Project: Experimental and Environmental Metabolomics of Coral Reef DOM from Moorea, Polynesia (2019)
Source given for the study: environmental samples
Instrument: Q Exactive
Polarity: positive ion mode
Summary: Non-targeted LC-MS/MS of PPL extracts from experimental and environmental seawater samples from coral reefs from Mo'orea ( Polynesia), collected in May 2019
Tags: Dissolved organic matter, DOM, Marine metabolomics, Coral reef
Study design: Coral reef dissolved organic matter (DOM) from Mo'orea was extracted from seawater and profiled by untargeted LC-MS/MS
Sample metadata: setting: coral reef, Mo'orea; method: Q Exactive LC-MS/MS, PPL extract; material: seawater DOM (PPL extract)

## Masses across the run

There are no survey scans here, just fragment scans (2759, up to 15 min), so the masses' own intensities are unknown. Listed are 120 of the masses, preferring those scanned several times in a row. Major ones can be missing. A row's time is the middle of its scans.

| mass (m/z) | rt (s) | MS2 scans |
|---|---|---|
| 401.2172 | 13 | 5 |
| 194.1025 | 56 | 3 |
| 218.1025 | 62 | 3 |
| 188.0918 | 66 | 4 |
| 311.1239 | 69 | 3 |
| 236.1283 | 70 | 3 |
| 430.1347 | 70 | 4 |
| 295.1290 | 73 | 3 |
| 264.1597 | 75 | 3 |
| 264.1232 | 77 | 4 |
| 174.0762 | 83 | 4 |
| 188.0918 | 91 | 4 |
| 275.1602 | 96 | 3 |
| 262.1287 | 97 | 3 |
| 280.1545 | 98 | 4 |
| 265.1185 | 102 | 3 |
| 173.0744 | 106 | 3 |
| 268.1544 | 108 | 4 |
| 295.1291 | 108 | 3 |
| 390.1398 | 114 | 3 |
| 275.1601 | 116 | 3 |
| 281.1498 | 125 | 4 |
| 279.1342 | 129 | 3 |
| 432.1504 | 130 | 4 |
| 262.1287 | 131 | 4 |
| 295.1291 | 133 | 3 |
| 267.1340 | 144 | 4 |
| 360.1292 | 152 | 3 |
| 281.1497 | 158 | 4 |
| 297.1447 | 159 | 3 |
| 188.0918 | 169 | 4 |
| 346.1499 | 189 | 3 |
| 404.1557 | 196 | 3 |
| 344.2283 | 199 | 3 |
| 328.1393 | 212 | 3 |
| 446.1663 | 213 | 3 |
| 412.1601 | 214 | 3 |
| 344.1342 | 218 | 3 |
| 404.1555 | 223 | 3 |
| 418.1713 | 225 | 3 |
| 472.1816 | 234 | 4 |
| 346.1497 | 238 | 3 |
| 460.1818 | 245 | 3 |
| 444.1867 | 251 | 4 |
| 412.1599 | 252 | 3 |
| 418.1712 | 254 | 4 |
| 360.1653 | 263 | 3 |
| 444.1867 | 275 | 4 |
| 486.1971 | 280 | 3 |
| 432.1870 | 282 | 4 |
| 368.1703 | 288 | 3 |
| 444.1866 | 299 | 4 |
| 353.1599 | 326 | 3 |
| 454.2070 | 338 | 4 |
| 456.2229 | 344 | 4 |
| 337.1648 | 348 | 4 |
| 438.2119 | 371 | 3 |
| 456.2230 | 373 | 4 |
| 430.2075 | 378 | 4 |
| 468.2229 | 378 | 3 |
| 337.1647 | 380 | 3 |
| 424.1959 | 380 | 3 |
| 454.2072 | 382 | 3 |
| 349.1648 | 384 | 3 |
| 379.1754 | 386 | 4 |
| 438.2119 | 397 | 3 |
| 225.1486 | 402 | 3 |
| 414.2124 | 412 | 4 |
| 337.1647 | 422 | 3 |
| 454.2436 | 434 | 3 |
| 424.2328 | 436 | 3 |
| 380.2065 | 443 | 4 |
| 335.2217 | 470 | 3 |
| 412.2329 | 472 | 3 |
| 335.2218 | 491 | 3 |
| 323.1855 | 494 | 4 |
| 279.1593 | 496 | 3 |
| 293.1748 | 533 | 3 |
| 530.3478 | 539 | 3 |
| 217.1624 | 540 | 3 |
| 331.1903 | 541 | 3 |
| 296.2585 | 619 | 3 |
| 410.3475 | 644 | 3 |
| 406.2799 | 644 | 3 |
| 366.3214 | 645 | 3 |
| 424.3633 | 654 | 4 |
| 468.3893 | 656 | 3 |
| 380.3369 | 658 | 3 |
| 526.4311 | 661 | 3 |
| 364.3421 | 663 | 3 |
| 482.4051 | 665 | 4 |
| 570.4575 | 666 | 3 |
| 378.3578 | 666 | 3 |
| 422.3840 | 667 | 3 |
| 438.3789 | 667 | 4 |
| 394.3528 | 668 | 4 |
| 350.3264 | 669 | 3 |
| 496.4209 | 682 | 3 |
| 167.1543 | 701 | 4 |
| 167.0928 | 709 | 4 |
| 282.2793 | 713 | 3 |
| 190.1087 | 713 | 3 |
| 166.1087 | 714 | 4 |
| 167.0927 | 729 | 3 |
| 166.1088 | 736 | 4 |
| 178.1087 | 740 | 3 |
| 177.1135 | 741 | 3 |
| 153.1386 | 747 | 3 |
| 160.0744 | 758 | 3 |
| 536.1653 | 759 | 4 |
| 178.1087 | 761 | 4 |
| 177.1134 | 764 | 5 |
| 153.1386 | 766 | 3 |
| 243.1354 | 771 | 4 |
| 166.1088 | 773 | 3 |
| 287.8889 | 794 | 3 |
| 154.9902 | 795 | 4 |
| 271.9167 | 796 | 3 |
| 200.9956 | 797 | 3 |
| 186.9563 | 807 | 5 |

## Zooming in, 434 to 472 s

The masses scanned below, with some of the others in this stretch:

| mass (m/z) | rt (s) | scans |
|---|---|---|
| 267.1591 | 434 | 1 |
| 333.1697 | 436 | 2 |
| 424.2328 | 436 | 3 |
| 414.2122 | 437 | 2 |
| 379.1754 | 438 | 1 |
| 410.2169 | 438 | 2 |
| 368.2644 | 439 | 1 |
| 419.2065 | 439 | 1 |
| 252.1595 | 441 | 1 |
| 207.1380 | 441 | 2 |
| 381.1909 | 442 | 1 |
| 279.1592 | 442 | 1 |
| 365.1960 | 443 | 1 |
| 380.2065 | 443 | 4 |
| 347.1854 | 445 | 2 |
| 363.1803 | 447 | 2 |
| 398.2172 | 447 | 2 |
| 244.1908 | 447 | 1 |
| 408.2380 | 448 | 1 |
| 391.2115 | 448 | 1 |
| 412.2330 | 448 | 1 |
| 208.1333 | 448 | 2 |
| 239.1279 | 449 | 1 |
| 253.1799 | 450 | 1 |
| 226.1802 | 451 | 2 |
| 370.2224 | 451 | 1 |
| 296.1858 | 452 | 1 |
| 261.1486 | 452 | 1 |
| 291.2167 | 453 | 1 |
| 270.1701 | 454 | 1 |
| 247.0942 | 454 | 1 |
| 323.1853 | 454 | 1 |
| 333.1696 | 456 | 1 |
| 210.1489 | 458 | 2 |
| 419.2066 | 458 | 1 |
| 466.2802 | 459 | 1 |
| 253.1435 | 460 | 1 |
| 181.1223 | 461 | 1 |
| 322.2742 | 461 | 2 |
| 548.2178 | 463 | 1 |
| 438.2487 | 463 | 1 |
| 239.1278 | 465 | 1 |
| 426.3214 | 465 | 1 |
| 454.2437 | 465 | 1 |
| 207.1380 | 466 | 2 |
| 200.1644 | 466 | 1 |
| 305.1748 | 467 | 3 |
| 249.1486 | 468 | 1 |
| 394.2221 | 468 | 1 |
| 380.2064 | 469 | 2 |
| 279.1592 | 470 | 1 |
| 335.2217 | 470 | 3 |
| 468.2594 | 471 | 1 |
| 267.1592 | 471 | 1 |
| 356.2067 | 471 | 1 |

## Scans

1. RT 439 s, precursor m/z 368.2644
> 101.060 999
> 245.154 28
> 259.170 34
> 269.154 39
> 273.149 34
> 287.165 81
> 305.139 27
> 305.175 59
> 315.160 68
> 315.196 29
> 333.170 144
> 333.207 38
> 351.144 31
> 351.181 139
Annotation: C17H38NO7+; most likely C17H34O7 as [M+NH4]+. No structure assigned. Confidence 0.91.
Annotated peaks: 101.060: C5H9O2+

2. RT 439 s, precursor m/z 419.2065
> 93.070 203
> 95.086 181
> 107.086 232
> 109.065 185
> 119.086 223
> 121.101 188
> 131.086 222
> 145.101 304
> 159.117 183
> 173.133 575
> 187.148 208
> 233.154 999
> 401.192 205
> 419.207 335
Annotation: C23H31O7+; most likely C23H30O7 as [M+H]+. No structure assigned. Confidence 0.74.
Annotated peaks: 93.070: C7H9+ | 95.086: C7H11+ | 107.086: C8H11+ | 109.065: C7H9O+ | 119.086: C9H11+ | 121.101: C9H13+ | 131.086: C10H11+ | 145.101: C11H13+ | 159.117: C12H15+ | 173.133: C13H17+ | 187.148: C14H19+ | 233.154: C15H21O2+ | 419.207: C23H31O7+ (precursor)

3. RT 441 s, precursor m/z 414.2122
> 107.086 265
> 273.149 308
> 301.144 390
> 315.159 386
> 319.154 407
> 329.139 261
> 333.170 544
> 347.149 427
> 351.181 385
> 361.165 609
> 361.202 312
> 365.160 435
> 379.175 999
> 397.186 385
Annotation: C20H32NO8+; most likely C20H28O8 as [M+NH4]+. No structure assigned. Confidence 0.97.
Annotated peaks: 107.086: C8H11+ | 273.149: C17H21O3+ | 301.144: C18H21O4+ | 315.159: C19H23O4+ | 319.154: C18H23O5+ | 329.139: C19H21O5+ | 333.170: C19H25O5+ | 347.149: C19H23O6+ | 351.181: C19H27O6+ (loss of CH5NO2) | 361.165: C20H25O6+ (loss of 2 H2O + NH3) | 365.160: C19H25O7+ | 379.175: C20H27O7+ (loss of H2O + NH3) | 397.186: C20H29O8+ (loss of NH3)

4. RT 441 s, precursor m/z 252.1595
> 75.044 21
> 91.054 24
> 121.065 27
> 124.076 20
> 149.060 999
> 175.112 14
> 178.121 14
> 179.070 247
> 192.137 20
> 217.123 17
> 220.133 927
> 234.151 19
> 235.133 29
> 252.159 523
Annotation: C14H22NO3+; most likely C14H21NO3 as [M+H]+. No structure assigned. Confidence 1.00. Class: Benzene and substituted derivatives.
Annotated peaks: 149.060: C9H9O2+ | 179.070: C10H11O3+ (loss of C4H11N) | 220.133: C13H18NO2+ (loss of CH4O) | 252.159: C14H22NO3+ (precursor)
Structure candidates for C14H21NO3 [M+H]+, most likely first: CCN(CC)C(=O)c1cccc(C(OC)OC)c1 (in silico) 14% | N,N-diethyl-4-methoxy-3-(methoxymethyl)benzamide, CCN(CC)C(=O)c1ccc(OC)c(COC)c1 4% | none of these 82%

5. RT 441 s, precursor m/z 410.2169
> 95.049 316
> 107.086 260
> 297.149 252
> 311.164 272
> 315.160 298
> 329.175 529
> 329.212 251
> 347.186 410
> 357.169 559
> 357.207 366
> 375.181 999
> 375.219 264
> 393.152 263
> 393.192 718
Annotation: C21H32NO7+; most likely C21H28O7 as [M+NH4]+. No structure assigned. Confidence 1.00.
Annotated peaks: 95.049: C6H7O+ | 107.086: C8H11+ | 297.149: C19H21O3+ | 311.164: C20H23O3+ | 315.160: C19H23O4+ | 329.175: C20H25O4+ | 347.186: C20H27O5+ (loss of CH5NO2) | 357.169: C21H25O5+ (loss of 2 H2O + NH3) | 375.181: C21H27O6+ (loss of H2O + NH3) | 393.192: C21H29O7+ (loss of NH3)

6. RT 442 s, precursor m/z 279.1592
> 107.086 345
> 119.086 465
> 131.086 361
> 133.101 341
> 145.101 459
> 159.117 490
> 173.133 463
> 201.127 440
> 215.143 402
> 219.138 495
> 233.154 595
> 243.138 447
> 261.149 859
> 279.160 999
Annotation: Level 3: related to the [M+H-H2O]+ ion of artemisinin, CC1CCC2C(C)C(=O)OC3OC4(C)CCC1C32OO4, with +CH2 (+14.0157 Da). That gives C16H23O4+. The link is tentative.
Annotated peaks: 107.086: C8H11+ | 119.086: C9H11+ | 131.086: C10H11+ | 133.101: C10H13+ | 145.101: C11H13+ | 159.117: C12H15+ | 173.133: C13H17+ | 201.127: C14H17O+ (loss of C2H6O3) | 215.143: C15H19O+ (loss of CH2O2 + H2O) | 219.138: C14H19O2+ (loss of C2H4O2) | 233.154: C15H21O2+ (loss of CH2O2) | 243.138: C16H19O2+ (loss of 2 H2O) | 261.149: C16H21O3+ (loss of H2O) | 279.160: C16H23O4+ (precursor)

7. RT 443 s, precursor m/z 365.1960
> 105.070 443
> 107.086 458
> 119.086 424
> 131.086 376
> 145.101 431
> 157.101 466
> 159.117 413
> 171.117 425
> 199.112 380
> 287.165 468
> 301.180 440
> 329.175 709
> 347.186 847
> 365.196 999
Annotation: Ion formula C20H29O6+; adduct and structure open. Confidence 1.00.
Annotated peaks: 105.070: C8H9+ | 107.086: C8H11+ | 119.086: C9H11+ | 131.086: C10H11+ | 145.101: C11H13+ | 157.101: C12H13+ | 159.117: C12H15+ | 171.117: C13H15+ | 199.112: C14H15O+ | 287.165: C18H23O3+ (loss of C2H6O3) | 301.180: C19H25O3+ (loss of CH2O2 + H2O) | 329.175: C20H25O4+ (loss of 2 H2O) | 347.186: C20H27O5+ (loss of H2O) | 365.196: C20H29O6+ (precursor)

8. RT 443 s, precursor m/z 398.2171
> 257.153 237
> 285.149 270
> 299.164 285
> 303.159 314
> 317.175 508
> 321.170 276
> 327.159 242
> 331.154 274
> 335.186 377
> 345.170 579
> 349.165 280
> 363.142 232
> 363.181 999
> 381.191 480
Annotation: C20H32NO7+; most likely C20H28O7 as [M+NH4]+. No structure assigned. Confidence 0.95.
Annotated peaks: 257.153: C17H21O2+ | 285.149: C18H21O3+ | 299.164: C19H23O3+ | 303.159: C18H23O4+ | 317.175: C19H25O4+ | 321.170: C18H25O5+ (loss of C2H7NO2) | 327.159: C20H23O4+ | 331.154: C19H23O5+ | 335.186: C19H27O5+ (loss of CH5NO2) | 345.170: C20H25O5+ (loss of 2 H2O + NH3) | 349.165: C19H25O6+ | 363.181: C20H27O6+ (loss of H2O + NH3) | 381.191: C20H29O7+ (loss of NH3)

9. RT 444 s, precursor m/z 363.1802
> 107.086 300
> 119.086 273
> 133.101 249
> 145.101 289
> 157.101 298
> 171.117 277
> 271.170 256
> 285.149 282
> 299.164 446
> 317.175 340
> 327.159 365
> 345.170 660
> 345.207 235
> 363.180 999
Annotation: Ion formula C20H27O6+; adduct and structure open. Confidence 1.00.
Annotated peaks: 107.086: C8H11+ | 119.086: C9H11+ | 133.101: C10H13+ | 145.101: C11H13+ | 157.101: C12H13+ | 171.117: C13H15+ | 271.170: C18H23O2+ (loss of C2H4O4) | 285.149: C18H21O3+ (loss of C2H6O3) | 299.164: C19H23O3+ (loss of CH2O2 + H2O) | 317.175: C19H25O4+ (loss of CH2O2) | 327.159: C20H23O4+ (loss of 2 H2O) | 345.170: C20H25O5+ (loss of H2O) | 363.180: C20H27O6+ (precursor)

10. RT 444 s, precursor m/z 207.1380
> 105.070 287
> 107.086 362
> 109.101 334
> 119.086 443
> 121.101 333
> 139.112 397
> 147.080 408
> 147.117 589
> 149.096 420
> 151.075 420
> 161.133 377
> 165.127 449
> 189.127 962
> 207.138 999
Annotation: Ion formula C13H19O2+; adduct and structure open. Confidence 1.00.
Annotated peaks: 105.070: C8H9+ | 107.086: C8H11+ | 109.101: C8H13+ (loss of C5H6O2) | 119.086: C9H11+ (loss of C4H8O2) | 121.101: C9H13+ (loss of C4H6O2) | 139.112: C9H15O+ (loss of C4H4O) | 147.080: C10H11O+ (loss of C3H8O) | 147.117: C11H15+ (loss of C2H4O2) | 149.096: C10H13O+ (loss of C3H6O) | 151.075: C9H11O2+ (loss of C4H8) | 161.133: C12H17+ (loss of CH2O2) | 165.127: C11H17O+ (loss of C2H2O) | 189.127: C13H17O+ (loss of H2O) | 207.138: C13H19O2+ (precursor)

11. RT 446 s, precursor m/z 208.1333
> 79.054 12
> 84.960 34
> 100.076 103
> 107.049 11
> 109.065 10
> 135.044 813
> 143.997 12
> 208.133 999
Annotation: Ion formula C12H18NO2+; adduct and structure open. Confidence 1.00. Class: Benzene and substituted derivatives.
Annotated peaks: 100.076: C5H10NO+ | 135.044: C8H7O2+ (loss of C4H11N) | 208.133: C12H18NO2+ (precursor)

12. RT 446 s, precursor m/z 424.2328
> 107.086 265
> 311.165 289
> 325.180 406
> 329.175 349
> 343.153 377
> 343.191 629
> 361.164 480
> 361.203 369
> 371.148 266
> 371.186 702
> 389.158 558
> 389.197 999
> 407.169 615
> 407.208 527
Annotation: C22H34NO7+; most likely C22H30O7 as [M+NH4]+. No structure assigned. Confidence 0.99.
Annotated peaks: 107.086: C8H11+ | 311.165: C20H23O3+ | 325.180: C21H25O3+ | 329.175: C20H25O4+ | 343.153: C20H23O5+ | 343.191: C21H27O4+ | 361.164: C20H25O6+ | 371.186: C22H27O5+ (loss of 2 H2O + NH3) | 389.197: C22H29O6+ (loss of H2O + NH3)

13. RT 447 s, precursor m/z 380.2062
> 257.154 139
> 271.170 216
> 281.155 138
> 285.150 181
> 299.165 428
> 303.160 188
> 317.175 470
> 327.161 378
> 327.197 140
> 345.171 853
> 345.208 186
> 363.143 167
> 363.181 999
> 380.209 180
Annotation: C20H30NO6+; most likely C20H26O6 as [M+NH4]+. No structure assigned. Confidence 0.98.
Annotated peaks: 257.154: C17H21O2+ | 271.170: C18H23O2+ | 281.155: C19H21O2+ | 299.165: C19H23O3+ | 317.175: C19H25O4+ (loss of CH5NO2) | 363.181: C20H27O6+ (loss of NH3) | 380.209: C20H30NO6+ (precursor)

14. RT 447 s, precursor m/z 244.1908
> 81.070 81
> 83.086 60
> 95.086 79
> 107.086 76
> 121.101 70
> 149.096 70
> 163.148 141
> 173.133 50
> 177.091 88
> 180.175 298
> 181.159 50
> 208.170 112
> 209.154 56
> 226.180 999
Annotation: C13H26NO3+; most likely C13H25NO3 as [M+H]+. No structure assigned. Confidence 0.96. Class: Fatty Acyls.
Annotated peaks: 81.070: C6H9+ | 83.086: C6H11+ | 95.086: C7H11+ | 107.086: C8H11+ | 121.101: C9H13+ | 149.096: C10H13O+ | 163.148: C12H19+ | 173.133: C13H17+ | 180.175: C12H22N+ (loss of CH2O2 + H2O) | 181.159: C12H21O+ (loss of CH5NO2) | 208.170: C13H22NO+ (loss of 2 H2O) | 209.154: C13H21O2+ (loss of H2O + NH3) | 226.180: C13H24NO2+ (loss of H2O)
Structure candidates for C13H25NO3 [M+H]+, most likely first: 13-amino-13-oxotridecanoic acid, NC(=O)CCCCCCCCCCCC(=O)O (in silico) 21% | none of these 79%

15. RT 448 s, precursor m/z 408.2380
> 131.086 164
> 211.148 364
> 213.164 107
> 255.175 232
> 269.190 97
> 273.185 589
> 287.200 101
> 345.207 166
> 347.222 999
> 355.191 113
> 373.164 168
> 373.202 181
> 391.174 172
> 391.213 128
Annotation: C22H34NO6+; most likely C22H30O6 as [M+NH4]+. No structure assigned. Confidence 0.98.
Annotated peaks: 131.086: C10H11+ | 211.148: C16H19+ | 213.164: C16H21+ | 255.175: C18H23O+ | 269.190: C19H25O+ | 273.185: C18H25O2+ | 287.200: C19H27O2+ | 345.207: C21H29O4+ (loss of CH5NO2) | 347.222: C21H31O4+ (loss of CH3NO2) | 355.191: C22H27O4+ (loss of 2 H2O + NH3) | 373.202: C22H29O5+ (loss of H2O + NH3) | 391.213: C22H31O6+ (loss of NH3)

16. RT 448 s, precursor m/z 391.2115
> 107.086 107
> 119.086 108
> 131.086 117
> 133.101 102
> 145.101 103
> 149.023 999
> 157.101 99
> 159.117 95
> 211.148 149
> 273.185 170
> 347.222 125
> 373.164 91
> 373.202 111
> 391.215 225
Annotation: Appears at about the same time as scan 15, and together they fit one molecule, C22H30O6, as [M+NH4]+ there and [M+H]+ here. The ion is then C22H31O6+.
Annotated peaks: 107.086: C8H11+ | 119.086: C9H11+ | 131.086: C10H11+ | 133.101: C10H13+ | 145.101: C11H13+ | 149.023: C8H5O3+ | 157.101: C12H13+ | 159.117: C12H15+ | 211.148: C16H19+ | 273.185: C18H25O2+ | 347.222: C21H31O4+ (loss of CO2) | 373.202: C22H29O5+ (loss of H2O) | 391.215: C22H31O6+ (precursor)

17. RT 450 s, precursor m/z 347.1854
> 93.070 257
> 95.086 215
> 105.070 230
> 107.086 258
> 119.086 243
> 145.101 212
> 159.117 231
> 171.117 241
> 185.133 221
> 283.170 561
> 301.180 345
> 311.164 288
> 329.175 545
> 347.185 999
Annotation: Ion formula C20H27O5+; adduct and structure open. Confidence 1.00.
Annotated peaks: 93.070: C7H9+ | 95.086: C7H11+ | 105.070: C8H9+ | 107.086: C8H11+ | 119.086: C9H11+ | 145.101: C11H13+ | 159.117: C12H15+ | 171.117: C13H15+ | 185.133: C14H17+ | 283.170: C19H23O2+ (loss of CH2O2 + H2O) | 301.180: C19H25O3+ (loss of CH2O2) | 311.164: C20H23O3+ (loss of 2 H2O) | 329.175: C20H25O4+ (loss of H2O) | 347.185: C20H27O5+ (precursor)

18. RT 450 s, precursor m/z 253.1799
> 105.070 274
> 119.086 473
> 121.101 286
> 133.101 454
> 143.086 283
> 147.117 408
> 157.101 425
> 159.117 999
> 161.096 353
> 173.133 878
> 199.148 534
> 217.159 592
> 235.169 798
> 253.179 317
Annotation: C15H25O3+; most likely C15H24O3 as [M+H]+. No structure assigned. Confidence 0.84.
Annotated peaks: 105.070: C8H9+ | 119.086: C9H11+ | 121.101: C9H13+ | 133.101: C10H13+ | 147.117: C11H15+ | 157.101: C12H13+ | 159.117: C12H15+ | 173.133: C13H17+ | 199.148: C15H19+ (loss of 3 H2O) | 217.159: C15H21O+ (loss of 2 H2O) | 235.169: C15H23O2+ (loss of H2O) | 253.179: C15H25O3+ (precursor)

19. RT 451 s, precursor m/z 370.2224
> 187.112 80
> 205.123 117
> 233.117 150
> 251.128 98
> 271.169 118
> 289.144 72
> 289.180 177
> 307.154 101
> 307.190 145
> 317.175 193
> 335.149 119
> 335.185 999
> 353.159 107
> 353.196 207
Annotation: C19H32NO6+; most likely C19H28O6 as [M+NH4]+. No structure assigned. Confidence 0.96.
Annotated peaks: 187.112: C13H15O+ | 205.123: C13H17O2+ | 251.128: C14H19O4+ | 271.169: C18H23O2+ | 289.144: C17H21O4+ | 289.180: C18H25O3+ | 307.154: C17H23O5+ | 307.190: C18H27O4+ (loss of CH5NO2) | 317.175: C19H25O4+ (loss of 2 H2O + NH3) | 335.185: C19H27O5+ (loss of H2O + NH3) | 353.196: C19H29O6+ (loss of NH3)

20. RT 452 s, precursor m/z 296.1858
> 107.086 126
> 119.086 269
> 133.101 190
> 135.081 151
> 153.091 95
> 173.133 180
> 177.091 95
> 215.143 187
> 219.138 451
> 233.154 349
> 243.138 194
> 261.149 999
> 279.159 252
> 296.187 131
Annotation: Level 3: related to the [M+NH4]+ ion of Psilostachyin B, C=C1C(=O)OC2C1CCC(C)=C1CCC(=O)OC12C, with +CH4 (+16.0313 Da). That gives C16H22O4 ([M+NH4]+). The scaffold is a hypothesis.
Annotated peaks: 107.086: C8H11+ | 119.086: C9H11+ | 133.101: C10H13+ | 173.133: C13H17+ | 177.091: C11H13O2+ | 215.143: C15H19O+ | 219.138: C14H19O2+ (loss of C2H7NO2) | 233.154: C15H21O2+ (loss of CH5NO2) | 243.138: C16H19O2+ (loss of 2 H2O + NH3) | 261.149: C16H21O3+ (loss of H2O + NH3) | 279.159: C16H23O4+ (loss of NH3) | 296.187: C16H26NO4+ (precursor)

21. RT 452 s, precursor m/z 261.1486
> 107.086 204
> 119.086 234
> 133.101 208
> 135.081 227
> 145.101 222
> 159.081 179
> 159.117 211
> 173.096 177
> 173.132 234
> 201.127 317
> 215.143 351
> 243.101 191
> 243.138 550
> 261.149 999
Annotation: Appears at about the same time as scan 20, and together they fit one molecule, C16H22O4, as [M+NH4]+ there and [M+H-H2O]+ here. That would make the ion C16H21O3+.
Annotated peaks: 107.086: C8H11+ | 119.086: C9H11+ | 133.101: C10H13+ | 135.081: C9H11O+ | 145.101: C11H13+ | 159.081: C11H11O+ | 159.117: C12H15+ | 173.096: C12H13O+ (loss of C4H8O2) | 173.132: C13H17+ (loss of C3H4O3) | 201.127: C14H17O+ (loss of C2H4O2) | 215.143: C15H19O+ (loss of CH2O2) | 243.138: C16H19O2+ (loss of H2O) | 261.149: C16H21O3+ (precursor)

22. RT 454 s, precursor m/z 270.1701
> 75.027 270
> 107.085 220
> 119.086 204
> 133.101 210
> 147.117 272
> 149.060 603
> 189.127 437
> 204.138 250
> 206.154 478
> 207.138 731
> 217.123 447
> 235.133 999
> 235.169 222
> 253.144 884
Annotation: Ion formula C14H24NO4+; adduct and structure open. Confidence 1.00.
Annotated peaks: 107.085: C8H11+ | 119.086: C9H11+ | 133.101: C10H13+ | 147.117: C11H15+ | 189.127: C13H17O+ | 204.138: C13H18NO+ | 206.154: C13H20NO+ (loss of CH2O2 + H2O) | 207.138: C13H19O2+ (loss of CH5NO2) | 217.123: C14H17O2+ (loss of 2 H2O + NH3) | 235.133: C14H19O3+ (loss of H2O + NH3) | 253.144: C14H21O4+ (loss of NH3)

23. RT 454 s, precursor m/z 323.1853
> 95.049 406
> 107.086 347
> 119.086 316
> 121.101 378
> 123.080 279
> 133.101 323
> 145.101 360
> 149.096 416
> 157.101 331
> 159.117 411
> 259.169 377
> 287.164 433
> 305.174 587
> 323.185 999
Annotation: Ion formula C18H27O5+; adduct and structure open. Confidence 1.00.
Annotated peaks: 95.049: C6H7O+ | 107.086: C8H11+ | 119.086: C9H11+ | 121.101: C9H13+ | 123.080: C8H11O+ | 133.101: C10H13+ | 145.101: C11H13+ | 149.096: C10H13O+ | 157.101: C12H13+ | 159.117: C12H15+ | 259.169: C17H23O2+ (loss of CH2O2 + H2O) | 287.164: C18H23O3+ (loss of 2 H2O) | 305.174: C18H25O4+ (loss of H2O) | 323.185: C18H27O5+ (precursor)

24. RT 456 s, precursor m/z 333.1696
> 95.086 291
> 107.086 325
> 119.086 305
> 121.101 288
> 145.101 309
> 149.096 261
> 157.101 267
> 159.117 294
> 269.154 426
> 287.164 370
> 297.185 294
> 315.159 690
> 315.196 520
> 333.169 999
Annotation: Ion formula C19H25O5+; adduct and structure open. Confidence 1.00.
Annotated peaks: 95.086: C7H11+ | 107.086: C8H11+ | 119.086: C9H11+ | 121.101: C9H13+ | 145.101: C11H13+ | 149.096: C10H13O+ | 157.101: C12H13+ | 159.117: C12H15+ | 269.154: C18H21O2+ (loss of CH2O2 + H2O) | 287.164: C18H23O3+ (loss of CH2O2) | 315.159: C19H23O4+ (loss of H2O) | 333.169: C19H25O5+ (precursor)

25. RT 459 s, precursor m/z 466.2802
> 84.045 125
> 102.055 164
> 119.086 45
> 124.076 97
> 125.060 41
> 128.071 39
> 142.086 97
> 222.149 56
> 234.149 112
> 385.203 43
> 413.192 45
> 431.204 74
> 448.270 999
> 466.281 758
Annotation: Ion formula C25H40NO7+; adduct and structure open. Confidence 1.00.
Annotated peaks: 84.045: C4H6NO+ | 102.055: C4H8NO2+ | 119.086: C9H11+ | 124.076: C7H10NO+ | 125.060: C7H9O2+ | 142.086: C7H12NO2+ | 222.149: C13H20NO2+ | 234.149: C14H20NO2+ | 448.270: C25H38NO6+ (loss of H2O) | 466.281: C25H40NO7+ (precursor)

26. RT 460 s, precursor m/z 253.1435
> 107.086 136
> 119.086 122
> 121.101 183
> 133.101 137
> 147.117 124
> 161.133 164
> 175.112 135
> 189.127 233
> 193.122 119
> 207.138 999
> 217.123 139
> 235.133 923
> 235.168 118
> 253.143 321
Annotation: Ion formula C14H21O4+; adduct and structure open. Confidence 1.00.
Annotated peaks: 107.086: C8H11+ | 119.086: C9H11+ | 121.101: C9H13+ | 133.101: C10H13+ | 147.117: C11H15+ | 161.133: C12H17+ (loss of C2H4O4) | 175.112: C12H15O+ (loss of C2H6O3) | 189.127: C13H17O+ (loss of CH2O2 + H2O) | 193.122: C12H17O2+ (loss of C2H4O2) | 207.138: C13H19O2+ (loss of CH2O2) | 217.123: C14H17O2+ (loss of 2 H2O) | 235.133: C14H19O3+ (loss of H2O) | 253.143: C14H21O4+ (precursor)

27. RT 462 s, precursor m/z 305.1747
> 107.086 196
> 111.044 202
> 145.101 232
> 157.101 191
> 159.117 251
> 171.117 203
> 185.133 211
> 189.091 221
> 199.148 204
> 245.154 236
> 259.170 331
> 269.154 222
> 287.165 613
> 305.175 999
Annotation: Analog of parthenolide (C=C1C(=O)OC2C1CCC(C)=CCCC1(C)OC21); mass difference +56.0262, +C3H4O. Likely C18H24O4, observed as [M+H]+. Treat the relationship as a lead only.
Annotated peaks: 107.086: C8H11+ | 145.101: C11H13+ | 157.101: C12H13+ | 159.117: C12H15+ | 171.117: C13H15+ | 185.133: C14H17+ | 189.091: C12H13O2+ | 245.154: C16H21O2+ (loss of C2H4O2) | 259.170: C17H23O2+ (loss of CH2O2) | 269.154: C18H21O2+ (loss of 2 H2O) | 287.165: C18H23O3+ (loss of H2O) | 305.175: C18H25O4+ (precursor)

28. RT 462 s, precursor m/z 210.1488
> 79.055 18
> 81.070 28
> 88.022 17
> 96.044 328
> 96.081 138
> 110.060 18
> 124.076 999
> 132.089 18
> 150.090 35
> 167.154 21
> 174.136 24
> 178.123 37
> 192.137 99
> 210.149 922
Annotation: Ion formula C12H20NO2+; adduct and structure open. Confidence 0.99.
Annotated peaks: 96.044: C5H6NO+ | 96.081: C6H10N+ | 124.076: C7H10NO+ (loss of C5H10O) | 210.149: C12H20NO2+ (precursor)

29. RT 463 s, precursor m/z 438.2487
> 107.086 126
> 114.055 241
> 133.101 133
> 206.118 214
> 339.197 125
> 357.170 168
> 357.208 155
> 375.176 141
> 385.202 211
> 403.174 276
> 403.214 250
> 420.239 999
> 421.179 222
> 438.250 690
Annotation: Ion formula C23H36NO7+; adduct and structure open. Confidence 0.96.
Annotated peaks: 107.086: C8H11+ | 133.101: C10H13+ | 206.118: C12H16NO2+ | 357.170: C21H25O5+ | 385.202: C23H29O5+ (loss of 2 H2O + NH3) | 420.239: C23H34NO6+ (loss of H2O) | 438.250: C23H36NO7+ (precursor)

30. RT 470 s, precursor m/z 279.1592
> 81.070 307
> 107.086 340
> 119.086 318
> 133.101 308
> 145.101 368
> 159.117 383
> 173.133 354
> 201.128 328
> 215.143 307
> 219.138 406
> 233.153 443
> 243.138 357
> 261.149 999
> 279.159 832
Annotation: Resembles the [M+H]+ spectrum of Damsin (C=C1C(=O)OC2C1CCC(C)C1CCC(=O)C12C, m/z 249.1485); the precursor differs by +CH2O. Formula C16H22O4, [M+H]+. The scaffold is a hypothesis.
Annotated peaks: 81.070: C6H9+ | 107.086: C8H11+ | 119.086: C9H11+ | 133.101: C10H13+ | 145.101: C11H13+ | 159.117: C12H15+ | 201.128: C14H17O+ (loss of C2H6O3) | 215.143: C15H19O+ (loss of CH2O2 + H2O) | 219.138: C14H19O2+ (loss of C2H4O2) | 233.153: C15H21O2+ (loss of CH2O2) | 243.138: C16H19O2+ (loss of 2 H2O) | 261.149: C16H21O3+ (loss of H2O) | 279.159: C16H23O4+ (precursor)

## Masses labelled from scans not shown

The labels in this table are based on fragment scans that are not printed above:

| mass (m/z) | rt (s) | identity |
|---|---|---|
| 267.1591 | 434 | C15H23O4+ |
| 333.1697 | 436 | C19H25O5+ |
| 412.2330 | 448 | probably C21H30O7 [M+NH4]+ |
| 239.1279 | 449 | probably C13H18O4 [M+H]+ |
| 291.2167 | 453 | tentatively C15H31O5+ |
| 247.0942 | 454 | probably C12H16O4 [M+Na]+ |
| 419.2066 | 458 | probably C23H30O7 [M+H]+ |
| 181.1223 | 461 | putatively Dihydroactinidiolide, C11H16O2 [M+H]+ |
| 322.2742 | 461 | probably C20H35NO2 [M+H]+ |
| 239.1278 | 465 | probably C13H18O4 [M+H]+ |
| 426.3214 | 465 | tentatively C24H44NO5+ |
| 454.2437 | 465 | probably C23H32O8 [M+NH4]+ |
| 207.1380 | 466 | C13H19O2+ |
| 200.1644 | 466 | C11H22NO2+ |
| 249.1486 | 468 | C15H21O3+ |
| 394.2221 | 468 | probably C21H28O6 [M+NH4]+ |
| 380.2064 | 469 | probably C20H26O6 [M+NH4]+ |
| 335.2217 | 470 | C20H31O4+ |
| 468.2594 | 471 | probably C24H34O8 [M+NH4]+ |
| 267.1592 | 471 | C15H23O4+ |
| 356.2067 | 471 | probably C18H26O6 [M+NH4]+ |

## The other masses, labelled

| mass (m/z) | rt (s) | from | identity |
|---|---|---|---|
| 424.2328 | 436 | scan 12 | probably C22H30O7 [M+NH4]+ |
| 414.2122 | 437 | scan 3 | probably C20H28O8 [M+NH4]+ |
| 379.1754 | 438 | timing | probably [M+H-H2O]+ of the molecule that gives 414.2122 (C20H28O8) |
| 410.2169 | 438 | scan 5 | probably C21H28O7 [M+NH4]+ |
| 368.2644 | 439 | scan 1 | probably C17H34O7 [M+NH4]+ |
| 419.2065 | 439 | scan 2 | probably C23H30O7 [M+H]+ |
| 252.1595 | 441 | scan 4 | probably C14H21NO3 [M+H]+ |
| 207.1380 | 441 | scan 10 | C13H19O2+ |
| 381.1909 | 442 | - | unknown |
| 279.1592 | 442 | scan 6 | C16H23O4+ |
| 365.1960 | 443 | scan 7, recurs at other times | C20H29O6+ (perhaps background, or a peak's tail) |
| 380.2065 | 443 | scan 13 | probably C20H26O6 [M+NH4]+ |
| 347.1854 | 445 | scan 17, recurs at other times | C20H27O5+ (perhaps background, or a peak's tail) |
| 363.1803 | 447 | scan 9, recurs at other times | C20H27O6+ (perhaps background, or a peak's tail) |
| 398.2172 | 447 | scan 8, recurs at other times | probably C20H28O7 [M+NH4]+ (perhaps background, or a peak's tail) |
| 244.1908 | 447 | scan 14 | probably C13H25NO3 [M+H]+ |
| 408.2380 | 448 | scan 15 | probably C22H30O6 [M+NH4]+ |
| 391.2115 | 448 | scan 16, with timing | probably [M+H]+ of the molecule that gives 408.2380 (C22H30O6) |
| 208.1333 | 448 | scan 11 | C12H18NO2+ |
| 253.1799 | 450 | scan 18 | probably C15H24O3 [M+H]+ |
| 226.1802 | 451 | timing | probably [M+H-H2O]+ of the molecule that gives 244.1908 (C13H25NO3) |
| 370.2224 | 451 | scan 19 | probably C19H28O6 [M+NH4]+ |
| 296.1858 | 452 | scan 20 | probably C16H22O4 [M+NH4]+ |
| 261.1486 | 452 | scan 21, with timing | probably [M+H-H2O]+ of the molecule that gives 296.1858 (C16H22O4) |
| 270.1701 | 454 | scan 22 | C14H24NO4+ |
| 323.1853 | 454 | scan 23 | C18H27O5+ |
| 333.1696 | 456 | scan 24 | C19H25O5+ |
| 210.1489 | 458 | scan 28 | C12H20NO2+ |
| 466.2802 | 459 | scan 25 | C25H40NO7+ |
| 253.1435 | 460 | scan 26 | C14H21O4+ |
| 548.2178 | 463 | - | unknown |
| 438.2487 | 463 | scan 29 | C23H36NO7+ |
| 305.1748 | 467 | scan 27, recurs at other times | probably C18H24O4 [M+H]+ (perhaps background, or a peak's tail) |
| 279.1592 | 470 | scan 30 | probably C16H22O4 [M+H]+ |

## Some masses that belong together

- At 437 s, 2 masses probably come from one molecule, C20H28O8: 414.2122 [M+NH4]+ and 379.1754 [M+H-H2O]+.
- At 447 s, 2 masses probably come from one molecule, C13H25NO3: 244.1908 [M+H]+ and 226.1802 [M+H-H2O]+.
- At 448 s, 2 masses probably come from one molecule, C22H30O6: 408.2380 [M+NH4]+ and 391.2115 [M+H]+.
- At 452 s, 2 masses probably come from one molecule, C16H22O4: 296.1858 [M+NH4]+ and 261.1486 [M+H-H2O]+.